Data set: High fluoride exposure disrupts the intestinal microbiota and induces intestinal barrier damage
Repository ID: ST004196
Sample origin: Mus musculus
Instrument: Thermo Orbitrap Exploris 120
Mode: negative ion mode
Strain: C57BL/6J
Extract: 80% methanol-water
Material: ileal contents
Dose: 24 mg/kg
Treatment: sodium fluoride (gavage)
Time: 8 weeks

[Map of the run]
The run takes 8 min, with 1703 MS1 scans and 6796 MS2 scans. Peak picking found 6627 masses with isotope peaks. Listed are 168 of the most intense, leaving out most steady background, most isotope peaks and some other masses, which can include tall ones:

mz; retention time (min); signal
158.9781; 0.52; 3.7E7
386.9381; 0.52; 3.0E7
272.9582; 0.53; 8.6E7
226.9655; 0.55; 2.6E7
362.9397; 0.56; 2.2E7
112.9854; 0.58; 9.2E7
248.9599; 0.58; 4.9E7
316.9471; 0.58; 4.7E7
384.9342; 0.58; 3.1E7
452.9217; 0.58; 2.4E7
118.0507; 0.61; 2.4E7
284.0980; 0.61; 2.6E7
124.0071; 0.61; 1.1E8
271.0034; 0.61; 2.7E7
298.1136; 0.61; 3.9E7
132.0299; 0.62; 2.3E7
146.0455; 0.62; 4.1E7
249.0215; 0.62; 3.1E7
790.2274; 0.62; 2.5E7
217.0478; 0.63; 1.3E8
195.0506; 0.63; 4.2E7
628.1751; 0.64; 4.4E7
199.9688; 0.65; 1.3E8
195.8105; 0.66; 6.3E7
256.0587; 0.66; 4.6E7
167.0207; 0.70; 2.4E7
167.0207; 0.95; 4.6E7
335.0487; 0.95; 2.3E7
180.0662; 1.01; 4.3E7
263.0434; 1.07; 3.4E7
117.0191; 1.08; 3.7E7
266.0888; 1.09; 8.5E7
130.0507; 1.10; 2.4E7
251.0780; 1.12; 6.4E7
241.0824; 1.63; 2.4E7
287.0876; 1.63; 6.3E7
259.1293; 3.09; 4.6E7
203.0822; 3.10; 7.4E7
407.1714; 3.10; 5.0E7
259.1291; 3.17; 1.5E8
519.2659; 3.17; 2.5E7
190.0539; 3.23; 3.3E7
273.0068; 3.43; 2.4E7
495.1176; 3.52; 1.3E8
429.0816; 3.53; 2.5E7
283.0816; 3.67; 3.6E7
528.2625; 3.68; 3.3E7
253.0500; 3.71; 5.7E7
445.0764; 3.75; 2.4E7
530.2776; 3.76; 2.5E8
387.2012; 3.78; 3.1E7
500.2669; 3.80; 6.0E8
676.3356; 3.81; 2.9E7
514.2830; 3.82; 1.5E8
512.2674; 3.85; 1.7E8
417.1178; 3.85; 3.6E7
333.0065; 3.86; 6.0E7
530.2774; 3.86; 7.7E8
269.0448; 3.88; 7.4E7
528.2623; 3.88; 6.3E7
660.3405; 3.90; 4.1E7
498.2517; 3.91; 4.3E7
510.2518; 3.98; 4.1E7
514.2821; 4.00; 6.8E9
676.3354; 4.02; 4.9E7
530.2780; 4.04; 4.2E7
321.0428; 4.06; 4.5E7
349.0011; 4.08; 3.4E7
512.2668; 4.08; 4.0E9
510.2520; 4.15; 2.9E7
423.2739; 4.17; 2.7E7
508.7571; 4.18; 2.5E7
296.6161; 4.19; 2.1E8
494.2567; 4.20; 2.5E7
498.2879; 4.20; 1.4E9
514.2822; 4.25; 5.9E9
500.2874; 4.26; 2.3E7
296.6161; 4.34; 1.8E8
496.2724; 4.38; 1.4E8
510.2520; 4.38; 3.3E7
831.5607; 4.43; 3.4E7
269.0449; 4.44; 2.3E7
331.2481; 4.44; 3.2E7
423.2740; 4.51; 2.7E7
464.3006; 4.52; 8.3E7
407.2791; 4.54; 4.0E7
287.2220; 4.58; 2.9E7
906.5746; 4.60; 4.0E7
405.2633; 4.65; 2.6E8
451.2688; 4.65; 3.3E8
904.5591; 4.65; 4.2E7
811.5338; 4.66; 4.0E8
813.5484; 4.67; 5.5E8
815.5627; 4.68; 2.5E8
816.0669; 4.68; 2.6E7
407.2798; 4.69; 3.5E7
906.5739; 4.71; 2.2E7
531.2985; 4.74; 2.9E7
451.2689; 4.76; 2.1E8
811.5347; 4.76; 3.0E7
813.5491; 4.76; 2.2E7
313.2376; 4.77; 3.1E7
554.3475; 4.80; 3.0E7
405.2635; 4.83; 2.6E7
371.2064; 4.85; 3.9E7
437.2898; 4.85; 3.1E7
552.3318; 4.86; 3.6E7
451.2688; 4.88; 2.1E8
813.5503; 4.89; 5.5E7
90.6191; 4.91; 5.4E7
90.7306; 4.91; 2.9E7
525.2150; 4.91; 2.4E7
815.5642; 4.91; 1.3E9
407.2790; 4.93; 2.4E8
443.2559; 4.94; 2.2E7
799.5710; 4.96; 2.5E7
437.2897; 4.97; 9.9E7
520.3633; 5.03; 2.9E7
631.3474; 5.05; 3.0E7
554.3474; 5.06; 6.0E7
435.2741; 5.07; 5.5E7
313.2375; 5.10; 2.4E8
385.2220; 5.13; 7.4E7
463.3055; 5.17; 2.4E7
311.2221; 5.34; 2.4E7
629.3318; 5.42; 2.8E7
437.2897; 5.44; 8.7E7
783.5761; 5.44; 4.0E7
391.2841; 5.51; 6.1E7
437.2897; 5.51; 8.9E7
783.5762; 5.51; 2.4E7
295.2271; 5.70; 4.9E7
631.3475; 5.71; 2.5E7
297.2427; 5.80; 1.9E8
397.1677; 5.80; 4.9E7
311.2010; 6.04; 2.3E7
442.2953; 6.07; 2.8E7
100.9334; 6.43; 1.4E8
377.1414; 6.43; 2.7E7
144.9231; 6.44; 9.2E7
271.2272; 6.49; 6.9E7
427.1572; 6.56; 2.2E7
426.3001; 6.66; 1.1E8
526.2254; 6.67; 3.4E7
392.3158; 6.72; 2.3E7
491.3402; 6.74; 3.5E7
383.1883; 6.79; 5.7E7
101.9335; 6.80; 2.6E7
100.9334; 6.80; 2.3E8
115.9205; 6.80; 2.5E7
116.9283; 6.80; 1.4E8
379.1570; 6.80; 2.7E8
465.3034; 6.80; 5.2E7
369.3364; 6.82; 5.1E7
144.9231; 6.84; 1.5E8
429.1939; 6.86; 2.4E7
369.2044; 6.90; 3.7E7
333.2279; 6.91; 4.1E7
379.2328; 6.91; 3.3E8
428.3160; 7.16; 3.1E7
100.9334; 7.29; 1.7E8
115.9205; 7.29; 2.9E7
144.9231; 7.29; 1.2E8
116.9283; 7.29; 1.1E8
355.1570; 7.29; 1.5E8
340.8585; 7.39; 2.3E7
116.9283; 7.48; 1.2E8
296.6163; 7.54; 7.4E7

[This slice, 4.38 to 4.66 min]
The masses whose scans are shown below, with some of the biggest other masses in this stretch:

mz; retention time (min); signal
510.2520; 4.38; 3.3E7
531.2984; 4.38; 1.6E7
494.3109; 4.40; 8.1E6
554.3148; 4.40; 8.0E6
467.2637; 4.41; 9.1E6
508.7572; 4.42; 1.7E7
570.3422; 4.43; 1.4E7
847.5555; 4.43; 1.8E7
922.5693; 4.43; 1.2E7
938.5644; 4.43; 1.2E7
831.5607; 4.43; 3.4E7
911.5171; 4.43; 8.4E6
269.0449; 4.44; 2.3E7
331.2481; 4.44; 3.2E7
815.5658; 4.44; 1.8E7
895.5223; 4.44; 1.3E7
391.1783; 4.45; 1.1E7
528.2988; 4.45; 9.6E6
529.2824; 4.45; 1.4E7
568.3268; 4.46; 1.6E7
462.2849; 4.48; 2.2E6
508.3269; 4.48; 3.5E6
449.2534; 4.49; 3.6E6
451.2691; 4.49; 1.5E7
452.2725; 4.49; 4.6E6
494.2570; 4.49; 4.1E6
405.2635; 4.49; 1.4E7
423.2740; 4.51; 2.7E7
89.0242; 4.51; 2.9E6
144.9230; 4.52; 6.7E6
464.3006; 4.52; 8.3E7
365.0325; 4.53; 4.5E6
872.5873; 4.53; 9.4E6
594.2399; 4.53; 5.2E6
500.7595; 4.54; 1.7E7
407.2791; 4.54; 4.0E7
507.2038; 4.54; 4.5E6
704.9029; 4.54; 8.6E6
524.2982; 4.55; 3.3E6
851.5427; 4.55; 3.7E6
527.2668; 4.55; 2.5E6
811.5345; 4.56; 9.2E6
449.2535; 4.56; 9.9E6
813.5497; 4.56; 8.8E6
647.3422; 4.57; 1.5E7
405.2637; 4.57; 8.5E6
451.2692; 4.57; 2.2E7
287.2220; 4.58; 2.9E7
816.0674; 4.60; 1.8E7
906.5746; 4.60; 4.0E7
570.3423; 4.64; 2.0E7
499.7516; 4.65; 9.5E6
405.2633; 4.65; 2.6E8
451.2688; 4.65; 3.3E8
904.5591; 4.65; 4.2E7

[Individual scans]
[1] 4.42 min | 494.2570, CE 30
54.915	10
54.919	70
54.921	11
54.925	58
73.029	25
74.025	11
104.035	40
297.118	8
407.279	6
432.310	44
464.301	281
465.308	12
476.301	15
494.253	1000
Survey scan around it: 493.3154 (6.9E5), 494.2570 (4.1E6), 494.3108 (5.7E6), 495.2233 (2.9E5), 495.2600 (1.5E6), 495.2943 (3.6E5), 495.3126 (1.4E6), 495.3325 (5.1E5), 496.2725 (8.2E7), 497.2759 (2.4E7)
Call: No formula scored well. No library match. The spectrum may be mixed.

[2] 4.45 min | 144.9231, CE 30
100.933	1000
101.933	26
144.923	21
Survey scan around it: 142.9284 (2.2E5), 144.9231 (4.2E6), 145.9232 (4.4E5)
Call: Reads as inorganic or metal-containing ion. This scan alone may not settle the call. Confidence 0.77.

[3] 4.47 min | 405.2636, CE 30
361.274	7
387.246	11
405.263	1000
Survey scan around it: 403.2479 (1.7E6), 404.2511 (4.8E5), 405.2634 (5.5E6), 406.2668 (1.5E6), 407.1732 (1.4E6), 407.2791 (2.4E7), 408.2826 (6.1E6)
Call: Ion formula probably C24H37O5-. This scan alone may not settle the call.

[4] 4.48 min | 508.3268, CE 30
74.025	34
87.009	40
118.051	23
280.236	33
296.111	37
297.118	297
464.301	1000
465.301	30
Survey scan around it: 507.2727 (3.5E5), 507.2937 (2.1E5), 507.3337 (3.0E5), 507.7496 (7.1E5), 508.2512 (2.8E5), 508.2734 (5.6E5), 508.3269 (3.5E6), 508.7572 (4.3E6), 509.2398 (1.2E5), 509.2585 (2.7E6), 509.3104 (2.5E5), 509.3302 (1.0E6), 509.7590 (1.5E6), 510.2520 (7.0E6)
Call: Tentative formulas, best first: C28H46NO7- 0.89. The first would be C28H47NO7 as [M-H]-. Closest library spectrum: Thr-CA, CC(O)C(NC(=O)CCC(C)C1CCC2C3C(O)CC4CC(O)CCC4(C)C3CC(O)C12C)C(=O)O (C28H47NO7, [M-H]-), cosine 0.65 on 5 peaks; too weak to name it. The spectrum may be mixed.

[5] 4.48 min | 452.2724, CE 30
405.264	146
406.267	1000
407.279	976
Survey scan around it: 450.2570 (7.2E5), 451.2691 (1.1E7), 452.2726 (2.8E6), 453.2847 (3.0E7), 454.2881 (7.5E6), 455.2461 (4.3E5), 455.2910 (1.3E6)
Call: Ion formula C25H39O7-; adduct and structure open. Confidence 0.98. Likely class: Steroids and steroid derivatives. What was isolated is the M+1 isotope of that ion.

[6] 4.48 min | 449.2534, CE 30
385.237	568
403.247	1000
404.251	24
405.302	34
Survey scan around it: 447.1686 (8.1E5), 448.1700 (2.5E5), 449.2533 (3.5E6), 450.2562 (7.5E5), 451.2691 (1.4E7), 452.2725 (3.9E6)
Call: Ion formula C25H37O7-; adduct and structure open.

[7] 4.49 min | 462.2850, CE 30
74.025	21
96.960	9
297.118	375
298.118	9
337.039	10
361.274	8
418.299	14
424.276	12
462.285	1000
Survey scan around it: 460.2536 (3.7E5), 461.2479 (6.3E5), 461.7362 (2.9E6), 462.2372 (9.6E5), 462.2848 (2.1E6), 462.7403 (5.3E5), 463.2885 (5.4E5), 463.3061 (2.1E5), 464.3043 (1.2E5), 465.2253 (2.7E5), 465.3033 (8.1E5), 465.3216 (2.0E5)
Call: Ion formula probably C26H40NO6-. This scan alone may not settle the call. The spectrum may be mixed.

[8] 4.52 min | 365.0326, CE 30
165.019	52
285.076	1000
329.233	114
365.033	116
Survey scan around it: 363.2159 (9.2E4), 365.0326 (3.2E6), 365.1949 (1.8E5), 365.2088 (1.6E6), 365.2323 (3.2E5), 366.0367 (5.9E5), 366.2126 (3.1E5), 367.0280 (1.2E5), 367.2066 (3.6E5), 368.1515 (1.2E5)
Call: C16H13O8S-; most likely C16H14O8S as [M-H]-. No structure assigned. Confidence 0.80.
Peak formulas, by exact mass: 165.019: C8H5O4-; 285.076: C16H13O5-; 365.033: precursor

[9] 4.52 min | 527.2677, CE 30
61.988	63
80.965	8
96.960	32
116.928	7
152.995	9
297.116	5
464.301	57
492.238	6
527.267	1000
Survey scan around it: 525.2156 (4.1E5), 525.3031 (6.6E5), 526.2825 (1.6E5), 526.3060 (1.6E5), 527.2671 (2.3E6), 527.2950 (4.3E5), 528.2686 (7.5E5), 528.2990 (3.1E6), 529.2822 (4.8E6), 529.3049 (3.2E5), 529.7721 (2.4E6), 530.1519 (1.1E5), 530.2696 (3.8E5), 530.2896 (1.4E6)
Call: Ion formula probably C27H43O8S-. Another ion of the same compound would help confirm this.

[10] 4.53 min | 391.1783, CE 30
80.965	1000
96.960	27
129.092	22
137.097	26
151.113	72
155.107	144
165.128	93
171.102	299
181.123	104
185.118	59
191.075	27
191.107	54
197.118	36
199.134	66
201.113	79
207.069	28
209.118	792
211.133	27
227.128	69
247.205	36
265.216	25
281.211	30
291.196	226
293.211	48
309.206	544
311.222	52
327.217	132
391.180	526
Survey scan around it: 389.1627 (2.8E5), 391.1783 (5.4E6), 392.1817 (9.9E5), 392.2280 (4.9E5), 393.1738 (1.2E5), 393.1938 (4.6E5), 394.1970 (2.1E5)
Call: C18H31O7S-; most likely C18H32O7S as [M-H]-. No structure assigned. Confidence 0.93.
Peak formulas, by exact mass: 80.965: HO3S-; 151.113: C10H15O-; 155.107: C9H15O2-; 165.128: C11H17O-; 171.102: C9H15O3-; 181.123: C11H17O2-; 185.118: C10H17O3-; 191.107: C12H15O2-; 199.134: C11H19O3-; 201.113: C10H17O4-; 209.118: C12H17O3-; 227.128: C12H19O4-; 291.196: C18H27O3-; 293.211: C18H29O3-; 309.206: C18H29O4-; 311.222: C18H31O4-; 327.217: C18H31O5-; 391.180: precursor

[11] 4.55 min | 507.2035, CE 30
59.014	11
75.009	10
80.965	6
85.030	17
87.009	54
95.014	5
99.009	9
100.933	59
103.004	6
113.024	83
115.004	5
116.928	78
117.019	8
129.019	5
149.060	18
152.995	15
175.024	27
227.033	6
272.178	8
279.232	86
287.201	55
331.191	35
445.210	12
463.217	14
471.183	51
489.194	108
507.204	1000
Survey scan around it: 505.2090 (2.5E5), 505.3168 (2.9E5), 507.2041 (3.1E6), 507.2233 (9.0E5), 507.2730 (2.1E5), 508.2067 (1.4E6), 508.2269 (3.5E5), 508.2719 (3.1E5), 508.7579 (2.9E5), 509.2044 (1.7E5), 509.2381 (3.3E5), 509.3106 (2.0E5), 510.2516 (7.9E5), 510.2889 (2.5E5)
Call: Neutral losses: H2O to 489.194, 2 H2O to 471.183. No formula scored well. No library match.

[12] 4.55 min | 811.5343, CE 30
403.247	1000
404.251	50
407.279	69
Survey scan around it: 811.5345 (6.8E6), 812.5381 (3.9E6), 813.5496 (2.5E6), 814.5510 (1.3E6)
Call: Ion formula C48H75O10-; adduct and structure open. This scan alone may not settle the call. Confidence 0.96.
Peak formulas, by exact mass: 403.247: C24H35O5-; 407.279: C24H39O5-
Ranked candidates for C24H38O5 [2M-H]-: 3-Dehydrocholic acid, CC(CCC(=O)O)C1CCC2C3C(O)CC4CC(=O)CCC4(C)C3CC(O)C12C (21%); 3alpha,6beta,7beta-Trihydroxy-5beta-chol-22-en-24-oic Acid, CC(C=CC(=O)O)C1CCC2C3C(O)C(O)C4CC(O)CCC4(C)C3CCC12C (6%); not listed (73%)

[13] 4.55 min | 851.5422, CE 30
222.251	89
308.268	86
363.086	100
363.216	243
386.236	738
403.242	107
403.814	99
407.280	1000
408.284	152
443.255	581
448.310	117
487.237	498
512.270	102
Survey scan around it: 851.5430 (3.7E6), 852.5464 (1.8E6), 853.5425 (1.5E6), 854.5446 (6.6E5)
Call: Ion formula C48H80ClO10-; adduct and structure open. Another ion of the same compound would help confirm this.

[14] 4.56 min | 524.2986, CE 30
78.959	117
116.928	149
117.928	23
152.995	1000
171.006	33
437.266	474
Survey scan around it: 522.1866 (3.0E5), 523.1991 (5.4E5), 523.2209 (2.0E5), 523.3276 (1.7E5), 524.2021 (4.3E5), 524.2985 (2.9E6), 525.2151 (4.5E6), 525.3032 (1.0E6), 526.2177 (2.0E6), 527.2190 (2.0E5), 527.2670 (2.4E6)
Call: Lipid LPS 18:0 (C24H48NO9P, [M-H]-), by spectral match. Belongs to lysophosphatidylserine.
Peak formulas, by exact mass: 78.959: O3P-; 152.995: C3H6O5P-; 171.006: C3H8O6P-; 437.266: C21H42O7P-

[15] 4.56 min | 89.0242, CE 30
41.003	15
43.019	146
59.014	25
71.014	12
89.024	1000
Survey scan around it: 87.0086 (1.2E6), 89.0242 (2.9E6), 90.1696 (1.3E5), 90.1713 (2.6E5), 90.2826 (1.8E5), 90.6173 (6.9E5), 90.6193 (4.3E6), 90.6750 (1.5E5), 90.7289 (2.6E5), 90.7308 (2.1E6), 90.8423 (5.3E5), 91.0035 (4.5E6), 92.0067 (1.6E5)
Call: Ion formula C3H5O3-; adduct and structure open. Confidence 1.00.
Peak formulas, by exact mass: 41.003: C2HO-; 43.019: C2H3O-; 59.014: C2H3O2-; 71.014: C3H3O2-; 89.024: precursor

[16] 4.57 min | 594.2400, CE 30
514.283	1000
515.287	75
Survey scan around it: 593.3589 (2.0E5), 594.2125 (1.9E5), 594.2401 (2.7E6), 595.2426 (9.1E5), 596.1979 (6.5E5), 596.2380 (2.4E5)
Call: Ion formula probably C26H44NO10S2-. Confidence 0.81. Likely class: Steroids and steroid derivatives.
Peak formulas, by exact mass: 514.283: C26H44NO7S-

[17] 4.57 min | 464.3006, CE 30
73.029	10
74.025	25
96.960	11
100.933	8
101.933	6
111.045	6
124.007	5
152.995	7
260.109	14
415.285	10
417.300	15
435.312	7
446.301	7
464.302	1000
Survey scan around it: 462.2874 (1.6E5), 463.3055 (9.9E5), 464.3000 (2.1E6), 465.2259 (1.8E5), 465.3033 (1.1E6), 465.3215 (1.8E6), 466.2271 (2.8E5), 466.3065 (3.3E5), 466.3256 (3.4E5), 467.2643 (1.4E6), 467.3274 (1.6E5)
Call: [M-H]- of C26H43NO6; a weak lead is glycocholic acid, CC(CCC(=O)NCC(=O)O)C1CCC2C3C(O)CC4CC(O)CCC4(C)C3CC(O)C12C or something close to it.

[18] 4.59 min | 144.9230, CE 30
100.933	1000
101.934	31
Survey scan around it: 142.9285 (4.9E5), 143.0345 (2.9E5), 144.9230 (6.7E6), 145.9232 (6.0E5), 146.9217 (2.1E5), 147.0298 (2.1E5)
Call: Reads as inorganic or metal-containing ion. This scan alone may not settle the call. Confidence 0.73.

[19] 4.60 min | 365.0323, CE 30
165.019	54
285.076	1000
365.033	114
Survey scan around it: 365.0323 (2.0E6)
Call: C16H13O8S-; most likely C16H14O8S as [M-H]-. No structure assigned. Confidence 0.80.
Peak formulas, by exact mass: 165.019: C8H5O4-; 285.076: C16H13O5-; 365.033: precursor

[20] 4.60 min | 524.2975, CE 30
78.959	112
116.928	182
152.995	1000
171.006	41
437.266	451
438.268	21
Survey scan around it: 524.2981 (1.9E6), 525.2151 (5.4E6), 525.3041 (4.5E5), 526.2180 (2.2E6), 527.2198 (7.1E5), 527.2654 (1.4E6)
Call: Lipid LPS 18:0 (C24H48NO9P, [M-H]-), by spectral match.
Peak formulas, by exact mass: 78.959: O3P-; 152.995: C3H6O5P-; 171.006: C3H8O6P-; 437.266: C21H42O7P-

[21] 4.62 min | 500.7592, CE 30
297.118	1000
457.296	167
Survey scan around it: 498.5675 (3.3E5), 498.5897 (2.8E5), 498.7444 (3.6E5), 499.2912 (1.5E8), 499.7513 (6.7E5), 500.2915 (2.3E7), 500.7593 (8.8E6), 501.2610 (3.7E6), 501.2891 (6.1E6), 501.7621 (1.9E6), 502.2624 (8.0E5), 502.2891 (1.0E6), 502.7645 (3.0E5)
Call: Reads as multiply charged ion. Another ion of the same compound would help confirm this. Confidence 0.90. The spectrum may be mixed.

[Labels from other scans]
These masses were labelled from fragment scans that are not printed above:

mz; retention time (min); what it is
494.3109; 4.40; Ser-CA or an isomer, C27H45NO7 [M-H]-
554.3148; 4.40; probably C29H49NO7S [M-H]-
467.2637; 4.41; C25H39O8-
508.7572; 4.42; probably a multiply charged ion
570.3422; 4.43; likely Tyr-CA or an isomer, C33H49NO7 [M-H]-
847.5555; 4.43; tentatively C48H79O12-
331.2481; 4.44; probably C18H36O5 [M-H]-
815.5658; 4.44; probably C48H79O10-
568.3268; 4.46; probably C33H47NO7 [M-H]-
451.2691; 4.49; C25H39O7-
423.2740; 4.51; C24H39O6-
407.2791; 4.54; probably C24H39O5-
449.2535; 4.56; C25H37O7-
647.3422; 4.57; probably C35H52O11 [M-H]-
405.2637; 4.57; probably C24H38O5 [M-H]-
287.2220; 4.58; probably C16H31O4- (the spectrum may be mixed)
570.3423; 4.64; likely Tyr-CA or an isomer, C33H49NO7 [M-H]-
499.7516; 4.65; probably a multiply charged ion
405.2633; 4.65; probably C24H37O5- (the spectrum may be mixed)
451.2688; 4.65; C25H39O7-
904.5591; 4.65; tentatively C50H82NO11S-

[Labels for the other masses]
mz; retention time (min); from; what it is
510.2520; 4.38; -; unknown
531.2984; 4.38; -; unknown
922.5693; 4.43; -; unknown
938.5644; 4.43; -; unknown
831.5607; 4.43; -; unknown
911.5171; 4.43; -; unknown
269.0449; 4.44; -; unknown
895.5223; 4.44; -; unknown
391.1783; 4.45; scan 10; probably C18H32O7S [M-H]-
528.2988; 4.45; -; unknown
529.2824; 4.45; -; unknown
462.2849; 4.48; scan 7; tentatively C26H40NO6- (the spectrum may be mixed)
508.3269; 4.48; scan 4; unknown
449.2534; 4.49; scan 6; probably C25H37O7-
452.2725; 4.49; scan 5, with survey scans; probably an isotope peak of 451.2691
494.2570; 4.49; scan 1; unknown
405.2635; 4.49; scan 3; tentatively C24H37O5-
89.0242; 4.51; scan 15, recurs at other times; C3H5O3- (perhaps background, or a peak's tail)
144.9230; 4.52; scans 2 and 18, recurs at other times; probably an inorganic or metal-containing ion (perhaps background, or a peak's tail)
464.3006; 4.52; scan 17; tentatively glycocholic acid or an isomer, C26H43NO6 [M-H]-
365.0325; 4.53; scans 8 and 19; probably C16H14O8S [M-H]-
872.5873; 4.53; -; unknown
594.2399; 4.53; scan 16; tentatively C26H44NO10S2-
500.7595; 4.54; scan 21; probably a multiply charged ion
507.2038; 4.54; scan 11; unknown
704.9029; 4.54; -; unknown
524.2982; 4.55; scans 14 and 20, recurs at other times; putatively LPS 18:0, C24H48NO9P [M-H]- (perhaps background, or a peak's tail)
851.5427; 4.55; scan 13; probably C48H80ClO10-
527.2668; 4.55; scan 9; tentatively C27H43O8S-
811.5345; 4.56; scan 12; probably C48H75O10-
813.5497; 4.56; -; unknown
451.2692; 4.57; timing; probably [M+HCOO]- of the molecule that gives 405.2637 (C24H38O5)
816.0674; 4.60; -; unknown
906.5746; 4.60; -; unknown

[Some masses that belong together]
- At 4.57 min, 2 masses probably come from one molecule, C24H38O5: 405.2637 [M-H]- and 451.2692 [M+HCOO]-.